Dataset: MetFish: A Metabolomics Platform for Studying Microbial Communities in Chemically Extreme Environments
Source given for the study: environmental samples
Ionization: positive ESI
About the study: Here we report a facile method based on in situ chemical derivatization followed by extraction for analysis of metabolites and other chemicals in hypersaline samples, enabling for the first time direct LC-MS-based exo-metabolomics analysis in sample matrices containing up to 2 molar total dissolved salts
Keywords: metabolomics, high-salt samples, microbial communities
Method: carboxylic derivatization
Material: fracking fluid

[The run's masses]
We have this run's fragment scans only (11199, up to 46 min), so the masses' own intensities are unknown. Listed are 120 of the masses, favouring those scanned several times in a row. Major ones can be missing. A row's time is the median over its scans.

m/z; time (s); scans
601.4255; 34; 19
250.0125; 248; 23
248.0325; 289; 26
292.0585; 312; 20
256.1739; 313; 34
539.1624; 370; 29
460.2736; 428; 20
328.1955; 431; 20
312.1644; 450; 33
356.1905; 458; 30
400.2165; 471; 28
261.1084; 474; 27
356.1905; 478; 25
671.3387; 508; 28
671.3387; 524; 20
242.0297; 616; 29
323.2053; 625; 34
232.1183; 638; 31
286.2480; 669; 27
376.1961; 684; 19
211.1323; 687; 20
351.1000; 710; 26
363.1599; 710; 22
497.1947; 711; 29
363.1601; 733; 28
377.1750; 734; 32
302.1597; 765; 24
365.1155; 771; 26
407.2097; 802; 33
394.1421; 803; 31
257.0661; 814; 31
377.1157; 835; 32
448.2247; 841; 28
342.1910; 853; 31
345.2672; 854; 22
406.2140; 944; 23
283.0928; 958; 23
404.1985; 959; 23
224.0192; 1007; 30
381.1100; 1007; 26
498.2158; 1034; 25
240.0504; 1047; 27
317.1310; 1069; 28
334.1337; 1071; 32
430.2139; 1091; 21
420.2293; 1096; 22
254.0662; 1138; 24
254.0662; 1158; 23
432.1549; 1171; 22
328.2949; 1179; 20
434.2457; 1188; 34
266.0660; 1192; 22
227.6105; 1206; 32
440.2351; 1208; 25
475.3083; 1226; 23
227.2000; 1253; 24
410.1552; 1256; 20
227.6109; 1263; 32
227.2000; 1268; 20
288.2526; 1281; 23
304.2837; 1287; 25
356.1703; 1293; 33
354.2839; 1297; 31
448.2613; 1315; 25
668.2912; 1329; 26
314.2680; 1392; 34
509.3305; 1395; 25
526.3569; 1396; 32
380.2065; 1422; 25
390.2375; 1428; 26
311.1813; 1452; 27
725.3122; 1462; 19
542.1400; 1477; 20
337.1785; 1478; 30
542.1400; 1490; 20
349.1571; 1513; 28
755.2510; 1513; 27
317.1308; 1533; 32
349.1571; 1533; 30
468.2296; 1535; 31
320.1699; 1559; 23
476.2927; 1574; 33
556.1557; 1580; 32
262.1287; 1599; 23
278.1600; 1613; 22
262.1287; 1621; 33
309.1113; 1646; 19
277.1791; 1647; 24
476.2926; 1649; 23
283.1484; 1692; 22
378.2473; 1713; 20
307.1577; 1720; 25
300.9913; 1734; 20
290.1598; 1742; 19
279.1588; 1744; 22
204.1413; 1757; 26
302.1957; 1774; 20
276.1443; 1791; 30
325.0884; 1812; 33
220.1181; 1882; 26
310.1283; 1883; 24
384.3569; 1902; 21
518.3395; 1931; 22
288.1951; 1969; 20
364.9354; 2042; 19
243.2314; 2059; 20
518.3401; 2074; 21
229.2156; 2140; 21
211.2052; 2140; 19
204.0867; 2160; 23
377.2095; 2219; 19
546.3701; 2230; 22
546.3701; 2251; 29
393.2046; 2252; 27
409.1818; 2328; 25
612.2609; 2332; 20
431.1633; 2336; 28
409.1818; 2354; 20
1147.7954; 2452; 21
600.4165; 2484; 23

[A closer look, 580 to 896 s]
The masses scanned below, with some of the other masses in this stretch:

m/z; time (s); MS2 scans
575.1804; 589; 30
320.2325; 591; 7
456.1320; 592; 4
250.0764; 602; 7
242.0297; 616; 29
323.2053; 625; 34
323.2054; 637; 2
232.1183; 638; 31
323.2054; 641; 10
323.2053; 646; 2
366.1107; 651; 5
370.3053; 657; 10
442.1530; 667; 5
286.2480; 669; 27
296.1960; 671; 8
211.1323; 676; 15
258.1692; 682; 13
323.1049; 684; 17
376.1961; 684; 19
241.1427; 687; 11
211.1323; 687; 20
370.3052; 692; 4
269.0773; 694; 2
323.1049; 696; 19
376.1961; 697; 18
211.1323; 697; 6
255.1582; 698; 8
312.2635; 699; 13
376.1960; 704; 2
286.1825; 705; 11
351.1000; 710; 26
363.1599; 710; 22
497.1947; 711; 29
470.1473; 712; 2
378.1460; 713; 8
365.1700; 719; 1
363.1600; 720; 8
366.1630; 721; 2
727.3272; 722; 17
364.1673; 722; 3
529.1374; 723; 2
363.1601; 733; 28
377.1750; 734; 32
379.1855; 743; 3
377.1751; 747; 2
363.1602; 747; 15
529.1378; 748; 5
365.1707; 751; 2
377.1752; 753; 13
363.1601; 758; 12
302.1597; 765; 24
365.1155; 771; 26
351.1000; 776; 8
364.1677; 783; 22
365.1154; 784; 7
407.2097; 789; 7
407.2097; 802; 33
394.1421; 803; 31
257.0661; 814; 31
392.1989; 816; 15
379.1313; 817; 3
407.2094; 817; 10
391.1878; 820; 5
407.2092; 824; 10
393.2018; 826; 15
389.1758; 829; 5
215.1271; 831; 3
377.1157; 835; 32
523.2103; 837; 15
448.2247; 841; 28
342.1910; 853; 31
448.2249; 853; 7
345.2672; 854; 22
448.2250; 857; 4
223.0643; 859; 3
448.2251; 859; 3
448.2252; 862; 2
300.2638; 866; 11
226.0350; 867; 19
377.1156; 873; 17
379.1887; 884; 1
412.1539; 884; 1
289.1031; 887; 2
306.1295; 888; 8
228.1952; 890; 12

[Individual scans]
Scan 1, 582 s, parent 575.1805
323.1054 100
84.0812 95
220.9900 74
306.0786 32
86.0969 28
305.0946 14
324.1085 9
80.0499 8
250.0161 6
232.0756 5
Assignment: Fragments with one fitting formula: 86.0969 C5H12N+, 84.0812 C5H10N+, 80.0499 C5H6N+. No formula scored well. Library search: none.

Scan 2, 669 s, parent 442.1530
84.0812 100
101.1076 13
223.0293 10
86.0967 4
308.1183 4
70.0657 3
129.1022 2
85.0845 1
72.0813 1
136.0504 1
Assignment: Fragments with one fitting formula: 101.1076 C5H13N2+, 84.0812 C5H10N+. Ranked ion formulas (unconfirmed): C29H20N3O2+, score 0.33. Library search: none.

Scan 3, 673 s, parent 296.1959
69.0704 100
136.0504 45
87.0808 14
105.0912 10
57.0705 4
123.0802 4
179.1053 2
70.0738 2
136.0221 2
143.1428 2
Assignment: Fragments with one fitting formula: 105.0912 C5H13O2+, 87.0808 C5H11O+, 69.0704 C5H9+. No formula scored well. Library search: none.

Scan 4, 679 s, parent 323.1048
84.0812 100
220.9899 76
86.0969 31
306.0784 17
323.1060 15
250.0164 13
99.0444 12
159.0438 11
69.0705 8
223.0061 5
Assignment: C15H19N2O4S+; most likely C15H18N2O4S as [M+H]+. No structure assigned. Estimated probability 0.71.
Peaks:
323.1060 C15H19N2O4S+ (precursor)
306.0784 C15H16NO4S+
250.0164 C11H8NO4S+
223.0061 C10H7O4S+
159.0438 C10H7O2+
99.0444 C5H7O2+
86.0969 C5H12N+
84.0812 C5H10N+
69.0705 C5H9+

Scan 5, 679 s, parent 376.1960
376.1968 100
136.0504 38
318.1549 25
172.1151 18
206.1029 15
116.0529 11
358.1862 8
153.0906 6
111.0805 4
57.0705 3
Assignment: Neutral losses: H2O to 358.1862. Fragments with one fitting formula: 57.0705 C4H9+. No formula scored well. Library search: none.

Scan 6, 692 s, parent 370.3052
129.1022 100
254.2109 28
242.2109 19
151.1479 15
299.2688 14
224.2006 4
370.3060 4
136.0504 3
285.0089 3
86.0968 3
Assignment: Fragments with one fitting formula: 151.1479 C11H19+. Ranked ion formulas (unconfirmed): C20H40N3O3+, score 0.38. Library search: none.

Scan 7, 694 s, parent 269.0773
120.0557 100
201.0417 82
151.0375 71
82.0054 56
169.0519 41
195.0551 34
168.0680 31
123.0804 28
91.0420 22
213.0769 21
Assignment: No formula scored well. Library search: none.

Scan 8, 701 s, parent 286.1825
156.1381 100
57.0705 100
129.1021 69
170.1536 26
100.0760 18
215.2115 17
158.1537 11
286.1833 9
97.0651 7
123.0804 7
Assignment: Fragments with one fitting formula: 100.0760 C5H10NO+, 97.0651 C6H9O+, 57.0705 C4H9+. No formula scored well. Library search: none.

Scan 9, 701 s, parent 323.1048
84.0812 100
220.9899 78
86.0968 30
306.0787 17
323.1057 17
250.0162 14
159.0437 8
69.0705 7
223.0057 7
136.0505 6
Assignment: C15H19N2O4S+; most likely C15H18N2O4S as [M+H]+. No structure assigned. Estimated probability 0.71.
Peaks:
323.1057 C15H19N2O4S+ (precursor)
306.0787 C15H16NO4S+
250.0162 C11H8NO4S+
223.0057 C10H7O4S+
159.0437 C10H7O2+
86.0968 C5H12N+
84.0812 C5H10N+
69.0705 C5H9+

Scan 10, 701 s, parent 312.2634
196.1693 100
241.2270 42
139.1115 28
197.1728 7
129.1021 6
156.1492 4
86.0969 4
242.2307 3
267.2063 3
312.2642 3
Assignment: Ranked ion formulas (unconfirmed): C17H34N3O2+, score 0.35. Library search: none.

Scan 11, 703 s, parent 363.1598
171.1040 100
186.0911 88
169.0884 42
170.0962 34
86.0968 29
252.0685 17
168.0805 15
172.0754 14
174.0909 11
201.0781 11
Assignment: Fragments with one fitting formula: 170.0962 C12H12N+, 86.0968 C5H12N+. No formula scored well. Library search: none.

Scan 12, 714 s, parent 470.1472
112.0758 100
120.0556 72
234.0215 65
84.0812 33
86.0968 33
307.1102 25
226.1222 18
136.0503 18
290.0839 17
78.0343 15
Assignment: Tentative composition C22H24N5O5S+. Estimated probability 0.58.
Peaks:
290.0839 C15H16NO3S+
234.0215 C11H8NO3S+
136.0503 C6H6N3O+
120.0556 C6H6N3+
112.0758 C6H10NO+
86.0968 C5H12N+
84.0812 C5H10N+
78.0343 C5H4N+

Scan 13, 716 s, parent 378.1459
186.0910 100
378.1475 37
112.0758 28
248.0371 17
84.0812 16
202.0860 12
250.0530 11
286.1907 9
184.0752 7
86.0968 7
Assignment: Tentative composition C18H24N3O4S+. Estimated probability 0.54.
Peaks:
378.1475 C18H24N3O4S+ (precursor)
286.1907 C17H24N3O+
250.0530 C12H12NO3S+
248.0371 C12H10NO3S+
202.0860 C12H12NO2+
186.0910 C12H12NO+
112.0758 C6H10NO+
86.0968 C5H12N+
84.0812 C5H10N+

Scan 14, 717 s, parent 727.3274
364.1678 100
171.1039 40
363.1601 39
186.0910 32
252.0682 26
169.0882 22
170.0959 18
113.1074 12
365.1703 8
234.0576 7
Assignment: Tentative composition C36H51N6O6S2+. Estimated probability 0.70.
Peaks:
252.0682 C12H14NO3S+
234.0576 C12H12NO2S+
186.0910 C12H12NO+
171.1039 C12H13N+•
170.0959 C12H12N+
169.0882 C12H11N+•
113.1074 C6H13N2+

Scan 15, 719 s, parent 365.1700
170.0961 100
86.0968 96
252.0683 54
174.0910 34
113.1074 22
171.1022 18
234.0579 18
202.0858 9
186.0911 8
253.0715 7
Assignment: C18H26N3O3S+; most likely C18H25N3O3S as [M+H]+. No structure assigned. The selected precursor is its M+1 isotope peak. Estimated probability 0.75.

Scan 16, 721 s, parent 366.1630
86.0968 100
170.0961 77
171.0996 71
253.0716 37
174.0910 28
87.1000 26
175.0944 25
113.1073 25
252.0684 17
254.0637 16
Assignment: Fragments with one fitting formula: 170.0961 C12H12N+, 113.1073 C6H13N2+, 86.0968 C5H12N+. No formula scored well. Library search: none.

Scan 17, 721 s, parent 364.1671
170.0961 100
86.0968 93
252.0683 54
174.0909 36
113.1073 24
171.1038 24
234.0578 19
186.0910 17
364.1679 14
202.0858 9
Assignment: [M+H]+ of C18H25N3O3S; a weak lead is CN(C)c1cccc2c(S(=O)(=O)NCCCCCC(N)=O)cccc12 or something close to it. Estimated probability 0.51. Likely class: Naphthalenes.
Peaks:
364.1679 C18H26N3O3S+ (precursor)
252.0683 C12H14NO3S+
234.0578 C12H12NO2S+
202.0858 C12H12NO2+
186.0910 C12H12NO+
174.0909 C11H12NO+
171.1038 C12H13N+•
170.0961 C12H12N+
113.1073 C6H13N2+
86.0968 C5H12N+

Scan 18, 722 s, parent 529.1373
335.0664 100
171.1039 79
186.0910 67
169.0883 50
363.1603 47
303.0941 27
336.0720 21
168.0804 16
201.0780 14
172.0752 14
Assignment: No formula scored well. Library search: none.

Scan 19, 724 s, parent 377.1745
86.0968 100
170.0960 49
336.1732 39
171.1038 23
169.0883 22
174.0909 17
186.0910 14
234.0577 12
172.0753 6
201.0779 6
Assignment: Tentative composition C17H25N6O2S+. Another ion of the same compound would help confirm this. Estimated probability 0.59.
Peaks:
336.1732 C15H24N6OS+•
234.0577 C12H12NO2S+
201.0779 C10H9N4O+
186.0910 C12H12NO+
174.0909 C11H12NO+
172.0753 C11H10NO+
171.1038 C12H13N+•
170.0960 C12H12N+
169.0883 C12H11N+•
86.0968 C5H12N+

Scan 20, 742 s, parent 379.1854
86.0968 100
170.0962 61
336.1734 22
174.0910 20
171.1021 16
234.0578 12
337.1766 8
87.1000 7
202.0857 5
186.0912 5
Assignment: C19H28N3O3S+; most likely C19H27N3O3S as [M+H]+. No structure assigned. The selected precursor is its M+1 isotope peak. Estimated probability 0.75.

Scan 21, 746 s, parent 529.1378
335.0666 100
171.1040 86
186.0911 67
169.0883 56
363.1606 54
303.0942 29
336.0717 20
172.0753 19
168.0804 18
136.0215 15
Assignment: No formula scored well. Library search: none.

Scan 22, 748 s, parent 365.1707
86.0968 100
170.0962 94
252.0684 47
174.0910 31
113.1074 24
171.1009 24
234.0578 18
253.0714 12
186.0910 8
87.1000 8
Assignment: Fragments with one fitting formula: 170.0962 C12H12N+, 113.1074 C6H13N2+, 86.0968 C5H12N+. Ranked ion formulas (unconfirmed): C19H21N6O2+, score 0.24. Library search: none.

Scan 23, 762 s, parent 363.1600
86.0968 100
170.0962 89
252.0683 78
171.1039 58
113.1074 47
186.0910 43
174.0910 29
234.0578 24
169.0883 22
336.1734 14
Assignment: Fragments with one fitting formula: 170.0962 C12H12N+, 113.1074 C6H13N2+, 86.0968 C5H12N+. No formula scored well. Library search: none.

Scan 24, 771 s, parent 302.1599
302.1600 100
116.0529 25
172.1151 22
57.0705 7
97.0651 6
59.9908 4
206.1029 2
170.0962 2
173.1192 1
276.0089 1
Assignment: Fragments with one fitting formula: 97.0651 C6H9O+, 57.0705 C4H9+. Ranked ion formulas (unconfirmed): C15H28NOS2+, score 0.10. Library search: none.

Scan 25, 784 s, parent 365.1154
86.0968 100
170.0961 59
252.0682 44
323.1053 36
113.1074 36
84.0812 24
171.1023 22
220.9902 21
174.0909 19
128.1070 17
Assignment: Reads as metal adduct ion. Estimated probability 0.50.

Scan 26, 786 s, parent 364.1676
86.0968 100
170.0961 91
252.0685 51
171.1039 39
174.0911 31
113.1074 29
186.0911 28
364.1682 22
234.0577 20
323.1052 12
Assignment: [M+H]+ of C18H25N3O3S; a weak lead is CN(C)c1cccc2c(S(=O)(=O)NCCCCCC(N)=O)cccc12 or something close to it. Estimated probability 0.51.
Peaks:
364.1682 C18H26N3O3S+ (precursor)
252.0685 C12H14NO3S+
234.0577 C12H12NO2S+
186.0911 C12H12NO+
174.0911 C11H12NO+
171.1039 C12H13N+•
170.0961 C12H12N+
113.1074 C6H13N2+
86.0968 C5H12N+

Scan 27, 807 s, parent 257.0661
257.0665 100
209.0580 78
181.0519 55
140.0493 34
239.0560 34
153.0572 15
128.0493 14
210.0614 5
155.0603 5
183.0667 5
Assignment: C12H9N4O3+; most likely C12H8N4O3 as [M+H]+. No structure assigned. Estimated probability 0.73.
Peaks:
257.0665 C12H9N4O3+ (precursor)
239.0560 C12H7N4O2+
183.0667 C10H7N4+
153.0572 C11H7N+•
140.0493 C10H6N+
128.0493 C9H6N+

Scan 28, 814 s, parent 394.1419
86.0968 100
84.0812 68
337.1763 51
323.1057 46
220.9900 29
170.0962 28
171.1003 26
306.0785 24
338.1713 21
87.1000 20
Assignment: Tentative composition C18H24N3O5S+. A better scan would help confirm this. Estimated probability 0.66.
Peaks:
323.1057 C15H19N2O4S+
306.0785 C15H16NO4S+
170.0962 C12H12N+
86.0968 C5H12N+
84.0812 C5H10N+

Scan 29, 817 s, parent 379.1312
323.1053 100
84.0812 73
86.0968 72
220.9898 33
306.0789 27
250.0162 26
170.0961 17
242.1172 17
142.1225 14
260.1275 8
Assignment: C18H23N2O5S+; most likely C18H22N2O5S as [M+H]+. No structure assigned. Estimated probability 0.81.
Peaks:
323.1053 C15H19N2O4S+
306.0789 C15H16NO4S+
260.1275 C15H18NO3+
250.0162 C11H8NO4S+
242.1172 C15H16NO2+
170.0961 C12H12N+
142.1225 C8H16NO+
86.0968 C5H12N+
84.0812 C5H10N+

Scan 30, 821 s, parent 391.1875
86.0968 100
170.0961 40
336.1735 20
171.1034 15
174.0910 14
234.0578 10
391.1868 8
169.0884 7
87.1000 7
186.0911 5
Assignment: C20H28N3O3S+; most likely C20H27N3O3S as [M+H]+. No structure assigned. The selected precursor is its M+1 isotope peak. Estimated probability 0.82.

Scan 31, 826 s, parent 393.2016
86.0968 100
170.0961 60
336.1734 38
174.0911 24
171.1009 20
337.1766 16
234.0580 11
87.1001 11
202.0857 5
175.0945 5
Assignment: Fragments with one fitting formula: 170.0961 C12H12N+, 86.0968 C5H12N+. No formula scored well. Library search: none.

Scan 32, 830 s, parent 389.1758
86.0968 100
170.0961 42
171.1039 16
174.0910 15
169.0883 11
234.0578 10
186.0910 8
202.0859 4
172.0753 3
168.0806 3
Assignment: Fragments with one fitting formula: 170.0961 C12H12N+, 86.0968 C5H12N+. No formula scored well. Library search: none.

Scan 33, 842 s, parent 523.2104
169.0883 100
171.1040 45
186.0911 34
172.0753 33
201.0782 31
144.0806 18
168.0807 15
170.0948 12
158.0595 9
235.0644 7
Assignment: Fragments with one fitting formula: 144.0806 C10H10N+. Ranked ion formulas (unconfirmed): C21H35N2O13+, score 0.22. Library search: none.

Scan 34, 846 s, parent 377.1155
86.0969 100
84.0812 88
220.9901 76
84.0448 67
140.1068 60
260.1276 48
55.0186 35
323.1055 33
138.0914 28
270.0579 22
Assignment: Ranked ion formulas (unconfirmed): C18H21N2O5S+, score 0.72. If right, neutral C18H20N2O5S, [M+H]+. Under C18H21N2O5S+: fragment formulas: 323.1055 C15H19N2O4S+, 270.0579 C15H12NO2S+, 260.1276 C15H18NO3+, 140.1068 C8H14NO+, 138.0914 C8H12NO+, 86.0969 C5H12N+, 84.0812 C5H10N+, 84.0448 C4H6NO+, 55.0186 C3H3O+. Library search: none.

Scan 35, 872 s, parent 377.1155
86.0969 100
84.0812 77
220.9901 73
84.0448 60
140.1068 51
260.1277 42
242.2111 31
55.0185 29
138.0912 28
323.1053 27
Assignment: Ranked ion formulas (unconfirmed): C18H21N2O5S+, score 0.76. If right, neutral C18H20N2O5S, [M+H]+. Under C18H21N2O5S+: assigned ions: 323.1053 C15H19N2O4S+, 260.1277 C15H18NO3+, 140.1068 C8H14NO+, 138.0912 C8H12NO+, 86.0969 C5H12N+, 84.0812 C5H10N+, 84.0448 C4H6NO+, 55.0185 C3H3O+. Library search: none.

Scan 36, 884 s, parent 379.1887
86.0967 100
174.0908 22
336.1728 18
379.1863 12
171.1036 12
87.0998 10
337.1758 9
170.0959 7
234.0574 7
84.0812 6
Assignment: Tentative composition C19H28N3O3S+. The selected precursor is its M+1 isotope peak. Estimated probability 0.53.

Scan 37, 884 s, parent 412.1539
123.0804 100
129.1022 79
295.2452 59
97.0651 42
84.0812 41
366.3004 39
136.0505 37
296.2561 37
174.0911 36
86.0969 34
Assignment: Fragments with one fitting formula: 97.0651 C6H9O+, 86.0969 C5H12N+, 84.0812 C5H10N+. No formula scored well. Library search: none.

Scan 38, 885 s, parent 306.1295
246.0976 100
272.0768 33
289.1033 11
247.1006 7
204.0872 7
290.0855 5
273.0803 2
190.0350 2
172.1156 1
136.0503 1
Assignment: Neutral losses: NH3 to 289.1033. Ranked ion formulas (unconfirmed): C12H24N3O2S2+, score 0.25. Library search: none.

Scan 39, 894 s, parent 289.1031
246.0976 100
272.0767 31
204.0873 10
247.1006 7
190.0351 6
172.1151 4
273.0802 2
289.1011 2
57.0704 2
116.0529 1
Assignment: Neutral losses: NH3 to 272.0767, HNCO to 246.0976. Ranked ion formulas (unconfirmed): C12H21N2O2S2+, score 0.49; C11H17N2O7+, score 0.27. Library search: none.

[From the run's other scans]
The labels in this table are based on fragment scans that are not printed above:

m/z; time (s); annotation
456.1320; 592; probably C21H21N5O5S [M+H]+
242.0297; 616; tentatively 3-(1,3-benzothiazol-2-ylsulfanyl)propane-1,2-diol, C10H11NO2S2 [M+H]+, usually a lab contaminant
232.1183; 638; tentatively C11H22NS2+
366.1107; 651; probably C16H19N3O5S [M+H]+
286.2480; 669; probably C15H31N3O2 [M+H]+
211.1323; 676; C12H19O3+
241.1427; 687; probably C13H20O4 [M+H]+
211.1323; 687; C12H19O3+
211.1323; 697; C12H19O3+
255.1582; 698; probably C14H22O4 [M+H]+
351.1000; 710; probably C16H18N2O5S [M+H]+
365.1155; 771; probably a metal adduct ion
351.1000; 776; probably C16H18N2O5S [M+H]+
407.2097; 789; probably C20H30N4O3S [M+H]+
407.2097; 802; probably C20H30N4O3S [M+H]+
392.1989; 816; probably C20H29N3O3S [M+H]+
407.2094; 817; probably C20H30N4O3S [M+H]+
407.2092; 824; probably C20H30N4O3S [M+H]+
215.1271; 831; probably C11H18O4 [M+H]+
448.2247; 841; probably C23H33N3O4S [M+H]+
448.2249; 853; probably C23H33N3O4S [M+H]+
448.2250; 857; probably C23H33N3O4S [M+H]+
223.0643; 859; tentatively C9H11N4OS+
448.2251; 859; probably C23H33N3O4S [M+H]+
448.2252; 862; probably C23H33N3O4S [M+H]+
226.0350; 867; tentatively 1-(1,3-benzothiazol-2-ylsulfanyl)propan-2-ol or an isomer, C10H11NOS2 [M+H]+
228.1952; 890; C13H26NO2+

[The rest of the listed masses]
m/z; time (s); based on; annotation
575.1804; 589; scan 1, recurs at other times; not assigned (perhaps background, or a peak's tail)
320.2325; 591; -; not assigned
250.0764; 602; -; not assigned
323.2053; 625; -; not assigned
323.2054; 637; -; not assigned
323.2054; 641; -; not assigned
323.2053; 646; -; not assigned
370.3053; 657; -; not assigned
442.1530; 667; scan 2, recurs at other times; not assigned (perhaps background, or a peak's tail)
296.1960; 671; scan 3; not assigned
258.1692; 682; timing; probably [M+NH4]+ of the molecule that gives 241.1427 (C13H20O4)
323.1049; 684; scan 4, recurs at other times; probably C15H18N2O4S [M+H]+ (perhaps background, or a peak's tail)
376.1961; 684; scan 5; not assigned
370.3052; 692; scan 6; not assigned
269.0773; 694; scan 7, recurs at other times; not assigned (perhaps background, or a peak's tail)
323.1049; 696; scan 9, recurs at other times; probably C15H18N2O4S [M+H]+ (perhaps background, or a peak's tail)
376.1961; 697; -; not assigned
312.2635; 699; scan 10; not assigned
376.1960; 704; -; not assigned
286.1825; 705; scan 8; not assigned
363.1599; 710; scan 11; not assigned
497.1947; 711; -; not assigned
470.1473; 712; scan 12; tentatively C22H24N5O5S+
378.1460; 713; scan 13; tentatively C18H24N3O4S+
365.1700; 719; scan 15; perhaps an isotope peak of C18H26N3O3S+
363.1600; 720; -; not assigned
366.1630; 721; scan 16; not assigned
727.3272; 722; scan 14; tentatively C36H51N6O6S2+
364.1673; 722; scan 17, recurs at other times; tentatively CN(C)c1cccc2c(S(=O)(=O)NCCCCCC(N)=O)cccc12 or an isomer, C18H25N3O3S [M+H]+ (perhaps background, or a peak's tail)
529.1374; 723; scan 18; not assigned
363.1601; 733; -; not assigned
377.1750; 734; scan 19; tentatively C17H25N6O2S+
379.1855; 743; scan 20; perhaps an isotope peak of C19H28N3O3S+
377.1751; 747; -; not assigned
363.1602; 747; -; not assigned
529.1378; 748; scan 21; not assigned
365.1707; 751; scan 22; not assigned
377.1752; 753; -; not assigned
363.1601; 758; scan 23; not assigned
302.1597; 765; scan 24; not assigned
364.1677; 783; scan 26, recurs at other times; tentatively CN(C)c1cccc2c(S(=O)(=O)NCCCCCC(N)=O)cccc12 or an isomer, C18H25N3O3S [M+H]+ (perhaps background, or a peak's tail)
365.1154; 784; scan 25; probably a metal adduct ion
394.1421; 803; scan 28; tentatively C18H24N3O5S+
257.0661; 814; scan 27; probably C12H8N4O3 [M+H]+
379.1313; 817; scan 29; probably C18H22N2O5S [M+H]+
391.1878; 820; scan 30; perhaps an isotope peak of C20H28N3O3S+
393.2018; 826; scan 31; not assigned
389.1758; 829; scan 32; not assigned
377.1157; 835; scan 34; not assigned
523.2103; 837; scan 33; not assigned
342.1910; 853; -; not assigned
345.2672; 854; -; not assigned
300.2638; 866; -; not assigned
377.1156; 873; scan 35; not assigned
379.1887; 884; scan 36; perhaps an isotope peak of C19H28N3O3S+
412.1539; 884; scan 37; not assigned
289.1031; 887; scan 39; not assigned
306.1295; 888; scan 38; not assigned

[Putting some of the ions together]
- At 687 s, 2 masses probably come from one molecule, C13H20O4: 241.1427 [M+H]+ and 258.1692 [M+NH4]+.